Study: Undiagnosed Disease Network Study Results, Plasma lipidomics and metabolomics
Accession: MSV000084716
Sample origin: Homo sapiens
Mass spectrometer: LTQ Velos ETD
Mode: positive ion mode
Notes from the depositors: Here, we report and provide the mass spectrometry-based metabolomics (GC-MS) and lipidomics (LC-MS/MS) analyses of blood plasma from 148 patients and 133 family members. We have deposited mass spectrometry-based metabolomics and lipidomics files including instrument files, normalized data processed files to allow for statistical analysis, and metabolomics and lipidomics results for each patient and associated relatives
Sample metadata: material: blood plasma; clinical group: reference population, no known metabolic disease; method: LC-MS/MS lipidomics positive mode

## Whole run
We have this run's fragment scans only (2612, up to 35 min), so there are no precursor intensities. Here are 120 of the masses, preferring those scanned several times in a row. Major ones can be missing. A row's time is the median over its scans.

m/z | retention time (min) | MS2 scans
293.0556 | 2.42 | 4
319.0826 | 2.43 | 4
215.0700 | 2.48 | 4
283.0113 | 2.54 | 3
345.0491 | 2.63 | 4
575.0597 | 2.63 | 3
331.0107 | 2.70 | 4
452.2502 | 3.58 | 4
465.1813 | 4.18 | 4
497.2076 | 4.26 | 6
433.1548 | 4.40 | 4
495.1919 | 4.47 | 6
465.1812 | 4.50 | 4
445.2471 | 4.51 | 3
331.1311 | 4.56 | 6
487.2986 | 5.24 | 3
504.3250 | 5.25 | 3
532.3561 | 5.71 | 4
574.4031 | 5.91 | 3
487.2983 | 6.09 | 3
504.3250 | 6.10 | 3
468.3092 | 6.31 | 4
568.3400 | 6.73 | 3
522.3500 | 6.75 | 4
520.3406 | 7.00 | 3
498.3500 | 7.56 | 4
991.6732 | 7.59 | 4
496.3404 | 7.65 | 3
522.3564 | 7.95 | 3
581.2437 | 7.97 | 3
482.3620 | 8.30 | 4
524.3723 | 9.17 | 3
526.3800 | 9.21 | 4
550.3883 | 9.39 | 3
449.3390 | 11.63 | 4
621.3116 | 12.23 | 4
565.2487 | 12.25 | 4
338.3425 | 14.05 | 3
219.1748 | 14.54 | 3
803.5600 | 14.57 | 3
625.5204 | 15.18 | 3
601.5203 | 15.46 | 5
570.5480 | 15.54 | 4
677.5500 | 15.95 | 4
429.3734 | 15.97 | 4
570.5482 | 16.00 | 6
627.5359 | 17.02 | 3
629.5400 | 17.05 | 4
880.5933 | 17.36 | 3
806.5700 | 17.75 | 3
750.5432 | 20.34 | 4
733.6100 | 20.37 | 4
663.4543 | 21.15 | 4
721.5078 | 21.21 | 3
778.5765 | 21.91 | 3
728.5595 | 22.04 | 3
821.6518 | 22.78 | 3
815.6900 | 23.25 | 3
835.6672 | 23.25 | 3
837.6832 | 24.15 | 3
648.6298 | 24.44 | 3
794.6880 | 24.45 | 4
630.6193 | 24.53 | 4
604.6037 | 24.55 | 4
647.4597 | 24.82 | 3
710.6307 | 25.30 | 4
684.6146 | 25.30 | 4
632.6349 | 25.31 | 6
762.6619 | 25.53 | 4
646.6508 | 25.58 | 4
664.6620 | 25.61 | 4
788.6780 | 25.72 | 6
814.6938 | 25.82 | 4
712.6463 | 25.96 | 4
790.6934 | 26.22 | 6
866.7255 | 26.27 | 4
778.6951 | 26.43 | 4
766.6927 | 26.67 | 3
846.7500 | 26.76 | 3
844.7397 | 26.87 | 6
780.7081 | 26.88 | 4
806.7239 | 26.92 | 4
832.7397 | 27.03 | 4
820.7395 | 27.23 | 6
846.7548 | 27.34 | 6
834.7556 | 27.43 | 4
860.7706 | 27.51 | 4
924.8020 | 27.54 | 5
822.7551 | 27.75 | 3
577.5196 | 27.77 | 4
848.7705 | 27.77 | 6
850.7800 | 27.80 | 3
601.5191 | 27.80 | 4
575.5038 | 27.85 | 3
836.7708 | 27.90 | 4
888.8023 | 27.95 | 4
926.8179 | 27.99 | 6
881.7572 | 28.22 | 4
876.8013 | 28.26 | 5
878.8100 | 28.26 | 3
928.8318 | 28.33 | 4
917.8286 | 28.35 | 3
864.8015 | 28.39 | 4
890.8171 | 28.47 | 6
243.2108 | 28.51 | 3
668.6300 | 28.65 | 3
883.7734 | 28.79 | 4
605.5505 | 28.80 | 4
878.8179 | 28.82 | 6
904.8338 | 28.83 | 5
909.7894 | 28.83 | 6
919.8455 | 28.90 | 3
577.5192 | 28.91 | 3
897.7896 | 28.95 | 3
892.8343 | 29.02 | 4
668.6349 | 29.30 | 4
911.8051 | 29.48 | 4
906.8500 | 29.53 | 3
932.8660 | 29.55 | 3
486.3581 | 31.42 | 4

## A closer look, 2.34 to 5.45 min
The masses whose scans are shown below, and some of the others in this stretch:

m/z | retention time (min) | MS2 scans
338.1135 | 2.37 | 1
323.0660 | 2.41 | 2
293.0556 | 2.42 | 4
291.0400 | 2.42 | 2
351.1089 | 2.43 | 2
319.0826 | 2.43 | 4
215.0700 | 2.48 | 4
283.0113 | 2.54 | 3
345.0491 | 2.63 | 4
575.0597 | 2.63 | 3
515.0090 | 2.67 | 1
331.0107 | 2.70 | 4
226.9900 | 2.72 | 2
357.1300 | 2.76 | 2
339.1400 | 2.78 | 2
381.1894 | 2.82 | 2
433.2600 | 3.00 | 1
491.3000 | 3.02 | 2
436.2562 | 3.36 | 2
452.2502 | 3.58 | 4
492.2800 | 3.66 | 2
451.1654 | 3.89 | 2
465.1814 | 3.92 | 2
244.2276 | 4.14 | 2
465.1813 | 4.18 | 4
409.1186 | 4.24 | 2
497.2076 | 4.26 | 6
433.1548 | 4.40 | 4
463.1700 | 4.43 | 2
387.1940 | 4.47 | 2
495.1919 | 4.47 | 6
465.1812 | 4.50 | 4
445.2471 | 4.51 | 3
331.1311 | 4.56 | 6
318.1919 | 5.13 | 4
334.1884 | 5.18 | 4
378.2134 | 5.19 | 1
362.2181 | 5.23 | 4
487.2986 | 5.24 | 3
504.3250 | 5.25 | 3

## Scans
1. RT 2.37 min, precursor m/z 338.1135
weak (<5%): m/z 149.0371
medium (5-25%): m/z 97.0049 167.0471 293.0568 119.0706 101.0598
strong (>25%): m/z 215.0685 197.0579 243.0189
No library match. Formula candidates: C14H22NNaO5P+ 0.49. Losses from the precursor: C2H7N to 293.0568. Small ions: 119.0706 C5H11O3+, 101.0598 C5H9O2+.

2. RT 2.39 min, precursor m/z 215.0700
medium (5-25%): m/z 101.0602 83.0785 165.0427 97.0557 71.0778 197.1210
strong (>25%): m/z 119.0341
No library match. Formula candidates: C5H15N2O5S+ 0.22. Small ions: 101.0602 C5H9O2+.

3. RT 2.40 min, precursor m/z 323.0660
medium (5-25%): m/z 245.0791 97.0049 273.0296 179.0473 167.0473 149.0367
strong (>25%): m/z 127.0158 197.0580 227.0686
Tentative composition C8H21O9P2+. Confidence 0.63.
Peak assignments:
- 97.0049: CH6O3P+
- 127.0158: C2H8O4P+
- 149.0367: C5H10O3P+
- 167.0473: C5H12O4P+
- 179.0473: C6H12O4P+
- 197.0580: C6H14O5P+
- 227.0686: C7H16O6P+ loss of CH5O3P
- 273.0296: C7H15O7P2+

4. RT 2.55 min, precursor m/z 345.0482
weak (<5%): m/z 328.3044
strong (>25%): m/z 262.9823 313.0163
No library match. Formula candidates: C12H14N2O8P+ 0.32.

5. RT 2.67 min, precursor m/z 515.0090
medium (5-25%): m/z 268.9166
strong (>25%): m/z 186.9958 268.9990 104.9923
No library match. Formula candidates: C10H21NaO18PS+ 0.11.

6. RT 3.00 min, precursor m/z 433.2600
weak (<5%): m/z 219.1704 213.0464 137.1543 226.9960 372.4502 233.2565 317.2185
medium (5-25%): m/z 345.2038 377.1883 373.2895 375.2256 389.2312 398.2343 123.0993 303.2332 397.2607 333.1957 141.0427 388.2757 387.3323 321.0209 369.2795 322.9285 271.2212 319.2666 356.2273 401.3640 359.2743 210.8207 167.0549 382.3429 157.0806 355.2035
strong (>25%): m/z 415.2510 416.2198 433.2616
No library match. Formula candidates: C26H33N4O2+ 0.30. Losses from the precursor: H2O to 415.2510.

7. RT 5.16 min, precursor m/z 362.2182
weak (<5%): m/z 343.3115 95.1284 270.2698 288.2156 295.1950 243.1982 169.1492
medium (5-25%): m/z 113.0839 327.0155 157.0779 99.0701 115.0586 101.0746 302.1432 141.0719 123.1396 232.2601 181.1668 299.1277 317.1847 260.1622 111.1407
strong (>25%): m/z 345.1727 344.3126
The ion is C17H32NO7+. A better scan would help confirm this. Much of the strong signal is not assigned to this ion.

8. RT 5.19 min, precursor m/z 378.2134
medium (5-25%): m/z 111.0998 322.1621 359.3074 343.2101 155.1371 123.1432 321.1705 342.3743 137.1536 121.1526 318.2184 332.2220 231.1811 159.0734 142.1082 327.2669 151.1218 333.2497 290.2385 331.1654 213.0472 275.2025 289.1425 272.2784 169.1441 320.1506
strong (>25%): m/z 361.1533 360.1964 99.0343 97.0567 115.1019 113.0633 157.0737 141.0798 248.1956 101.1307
Tentative composition C17H32NO8+. A better scan would help confirm this. Much of the strong signal is not assigned to this ion.

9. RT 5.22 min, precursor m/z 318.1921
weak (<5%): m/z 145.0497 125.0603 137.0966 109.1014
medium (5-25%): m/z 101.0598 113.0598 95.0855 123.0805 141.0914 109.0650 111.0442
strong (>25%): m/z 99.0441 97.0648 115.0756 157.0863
Ion C15H28NO6+, likely [M+NH4]+ of C15H24O6; structure open. Confidence 0.87.
Peak assignments:
- 95.0855: C7H11+
- 97.0648: C6H9O+
- 99.0441: C5H7O2+
- 101.0598: C5H9O2+
- 109.0650: C7H9O+
- 109.1014: C8H13+
- 111.0442: C6H7O2+
- 113.0598: C6H9O2+
- 115.0756: C6H11O2+
- 123.0805: C8H11O+
- 125.0603: C7H9O2+
- 137.0966: C9H13O+
- 141.0914: C8H13O2+
- 145.0497: C6H9O4+
- 157.0863: C8H13O3+
Possible structures for C15H24O6 [M+NH4]+ (probability):
- CC=COC1C(C2COC(C)(C)O2)OC2OC(C)(C)OC21: 0.11
- not listed: 0.89

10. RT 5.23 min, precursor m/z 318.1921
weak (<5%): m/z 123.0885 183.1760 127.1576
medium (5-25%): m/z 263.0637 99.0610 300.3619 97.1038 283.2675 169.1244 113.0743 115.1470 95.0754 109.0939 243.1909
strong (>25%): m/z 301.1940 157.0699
The ion is C15H28NO6+. A better scan would help confirm this. Much of the strong signal is not assigned to this ion.

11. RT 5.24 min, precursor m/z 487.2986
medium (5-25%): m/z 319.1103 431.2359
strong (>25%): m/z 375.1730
Tentatively CC(C)(C)c1cc2c(c(C(C)(C)C)c1)OP(=O)(O)Oc1c(cc(C(C)(C)C)cc1C(C)(C)C)C2 (C29H43O4P, [M+H]+). Confidence 0.54. Likely class: Organic phosphoric acids and derivatives.
Peak assignments:
- 319.1103: C17H20O4P+
- 375.1730: C21H28O4P+
- 431.2359: C25H36O4P+ loss of C4H8
Possible structures for C29H43O4P [M+H]+ (probability):
- CC(C)(C)c1cc2c(c(C(C)(C)C)c1)OP(=O)(O)Oc1c(cc(C(C)(C)C)cc1C(C)(C)C)C2: 0.54
- CC(C)(C)c1ccc2c(C(C)(C)C)c1Cc1c(C(C)(C)C)ccc(c1C(C)(C)C)OP(=O)(O)O2: 0.04
- COP1(=O)Oc2c(cc(C(C)(C)C)cc2C(C)(C)C)-c2cc(C(C)(C)C)cc(C(C)(C)C)c2O1: 0.04
- CC(C)(C)c1cc2c(c(C(C)(C)C)c1)Cc1c(cc(C(C)(C)C)cc1C(C)(C)C)OP(=O)(O)O2: 0.04
- not listed: 0.34

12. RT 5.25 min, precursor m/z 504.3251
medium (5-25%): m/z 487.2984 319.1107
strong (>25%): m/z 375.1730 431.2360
Comes out with scan 11, and the two masses fit one molecule, C29H43O4P, as [M+H]+ there and [M+NH4]+ here. The ion is then C29H47NO4P+.
Peak assignments:
- 319.1107: C17H20O4P+
- 375.1730: C21H28O4P+
- 431.2360: C25H36O4P+ loss of C4H11N
- 487.2984: C29H44O4P+ loss of NH3
Possible structures for C29H43O4P [M+NH4]+ (probability):
- CC(C)(C)c1cc2c(c(C(C)(C)C)c1)OP(=O)(O)Oc1c(cc(C(C)(C)C)cc1C(C)(C)C)C2: 0.47
- not listed: 0.53

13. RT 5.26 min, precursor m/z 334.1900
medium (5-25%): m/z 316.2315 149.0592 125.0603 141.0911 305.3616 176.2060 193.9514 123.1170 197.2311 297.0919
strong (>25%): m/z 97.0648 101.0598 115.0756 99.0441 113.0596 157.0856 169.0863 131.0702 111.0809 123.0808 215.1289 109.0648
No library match. Formula: undetermined. Small ions: 141.0911 C8H13O2+, 125.0603 C7H9O2+, 123.1170 C9H15+, 123.0808 C8H11O+, 115.0756 C6H11O2+, 111.0809 C7H11O+, 101.0598 C5H9O2+, 99.0441 C5H7O2+, 97.0648 C6H9O+.

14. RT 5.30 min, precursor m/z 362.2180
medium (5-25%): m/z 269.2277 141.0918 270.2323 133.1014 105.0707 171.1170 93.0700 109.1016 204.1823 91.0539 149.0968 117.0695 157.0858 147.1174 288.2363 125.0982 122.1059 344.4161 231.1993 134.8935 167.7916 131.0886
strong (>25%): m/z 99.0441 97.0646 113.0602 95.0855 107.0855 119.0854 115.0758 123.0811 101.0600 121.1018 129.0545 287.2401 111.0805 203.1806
Tentative composition C17H32NO7+. Confidence 0.54.
Peak assignments:
- 91.0539: C7H7+
- 93.0700: C7H9+
- 95.0855: C7H11+
- 97.0646: C6H9O+
- 99.0441: C5H7O2+
- 101.0600: C5H9O2+
- 105.0707: C8H9+
- 107.0855: C8H11+
- 109.1016: C8H13+
- 111.0805: C7H11O+
- 113.0602: C6H9O2+
- 115.0758: C6H11O2+
- 117.0695: C9H9+
- 119.0854: C9H11+
- 121.1018: C9H13+
- 123.0811: C8H11O+
- 129.0545: C6H9O3+
- 133.1014: C10H13+
- 141.0918: C8H13O2+
- 147.1174: C11H15+
- 149.0968: C10H13O+
- 157.0858: C8H13O3+
- 171.1170: C13H15+
- 203.1806: C15H23+
- 231.1993: C16H25N+•

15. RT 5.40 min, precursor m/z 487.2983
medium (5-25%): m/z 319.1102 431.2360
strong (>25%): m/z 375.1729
Tentatively CC(C)(C)c1cc2c(c(C(C)(C)C)c1)OP(=O)(O)Oc1c(cc(C(C)(C)C)cc1C(C)(C)C)C2 (C29H43O4P, [M+H]+). Confidence 0.54. Likely class: Organic phosphoric acids and derivatives.
Peak assignments:
- 319.1102: C17H20O4P+
- 375.1729: C21H28O4P+
- 431.2360: C25H36O4P+ loss of C4H8
Possible structures for C29H43O4P [M+H]+ (probability):
- CC(C)(C)c1cc2c(c(C(C)(C)C)c1)OP(=O)(O)Oc1c(cc(C(C)(C)C)cc1C(C)(C)C)C2: 0.54
- CC(C)(C)c1ccc2c(C(C)(C)C)c1Cc1c(C(C)(C)C)ccc(c1C(C)(C)C)OP(=O)(O)O2: 0.04
- COP1(=O)Oc2c(cc(C(C)(C)C)cc2C(C)(C)C)-c2cc(C(C)(C)C)cc(C(C)(C)C)c2O1: 0.04
- CC(C)(C)c1cc2c(c(C(C)(C)C)c1)Cc1c(cc(C(C)(C)C)cc1C(C)(C)C)OP(=O)(O)O2: 0.04
- not listed: 0.34

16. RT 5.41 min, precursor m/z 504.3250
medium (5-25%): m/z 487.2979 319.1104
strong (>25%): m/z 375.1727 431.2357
Elutes with scan 11, and the two masses fit one molecule, C29H43O4P, as [M+H]+ there and [M+NH4]+ here. So this ion is probably C29H47NO4P+.
Peak assignments:
- 319.1104: C17H20O4P+
- 375.1727: C21H28O4P+
- 431.2357: C25H36O4P+ loss of C4H11N
- 487.2979: C29H44O4P+ loss of NH3
Possible structures for C29H43O4P [M+NH4]+ (probability):
- CC(C)(C)c1cc2c(c(C(C)(C)C)c1)OP(=O)(O)Oc1c(cc(C(C)(C)C)cc1C(C)(C)C)C2: 0.47
- not listed: 0.53

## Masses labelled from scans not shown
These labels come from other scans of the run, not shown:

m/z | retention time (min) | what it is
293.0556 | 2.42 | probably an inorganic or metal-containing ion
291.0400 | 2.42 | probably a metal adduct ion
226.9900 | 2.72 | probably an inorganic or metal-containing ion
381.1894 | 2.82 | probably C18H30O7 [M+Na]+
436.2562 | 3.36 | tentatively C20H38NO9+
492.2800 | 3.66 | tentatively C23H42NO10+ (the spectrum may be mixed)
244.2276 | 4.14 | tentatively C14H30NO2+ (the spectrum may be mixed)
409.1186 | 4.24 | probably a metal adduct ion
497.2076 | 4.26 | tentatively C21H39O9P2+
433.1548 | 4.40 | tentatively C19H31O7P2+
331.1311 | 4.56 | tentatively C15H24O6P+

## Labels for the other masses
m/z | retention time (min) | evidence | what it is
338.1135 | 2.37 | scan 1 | no label
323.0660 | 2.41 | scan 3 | tentatively C8H21O9P2+
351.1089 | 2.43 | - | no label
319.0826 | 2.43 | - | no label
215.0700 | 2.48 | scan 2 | no label
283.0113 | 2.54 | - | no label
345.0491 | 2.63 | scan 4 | no label
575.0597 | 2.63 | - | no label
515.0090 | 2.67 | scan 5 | no label
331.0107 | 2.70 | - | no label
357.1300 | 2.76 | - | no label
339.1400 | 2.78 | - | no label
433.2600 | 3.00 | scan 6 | no label
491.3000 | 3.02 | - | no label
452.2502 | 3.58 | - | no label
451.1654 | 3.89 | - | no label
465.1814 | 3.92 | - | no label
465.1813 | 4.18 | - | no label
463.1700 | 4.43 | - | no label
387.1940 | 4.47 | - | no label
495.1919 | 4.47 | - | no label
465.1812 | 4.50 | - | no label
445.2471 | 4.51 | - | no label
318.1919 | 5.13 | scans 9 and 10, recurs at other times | probably C15H24O6 [M+NH4]+ (perhaps background, or a peak's tail)
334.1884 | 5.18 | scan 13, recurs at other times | no label (perhaps background, or a peak's tail)
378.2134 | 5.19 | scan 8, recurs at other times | tentatively C17H32NO8+ (the spectrum may be mixed) (perhaps background, or a peak's tail)
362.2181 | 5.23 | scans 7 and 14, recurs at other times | probably C17H32NO7+ (the spectrum may be mixed) (perhaps background, or a peak's tail)
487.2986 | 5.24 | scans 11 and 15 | tentatively CC(C)(C)c1cc2c(c(C(C)(C)C)c1)OP(=O)(O)Oc1c(cc(C(C)(C)C)cc1C(C)(C)C)C2, C29H43O4P [M+H]+, usually a lab contaminant
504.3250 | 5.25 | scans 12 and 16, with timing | probably [M+NH4]+ of the molecule that gives 487.2986 (C29H43O4P), usually a lab contaminant

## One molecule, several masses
- At 5.24 min, 2 masses probably come from one molecule, tentatively CC(C)(C)c1cc2c(c(C(C)(C)C)c1)OP(=O)(O)Oc1c(cc(C(C)(C)C)cc1C(C)(C)C)C2 (C29H43O4P), usually a lab contaminant: 487.2986 [M+H]+ and 504.3250 [M+NH4]+.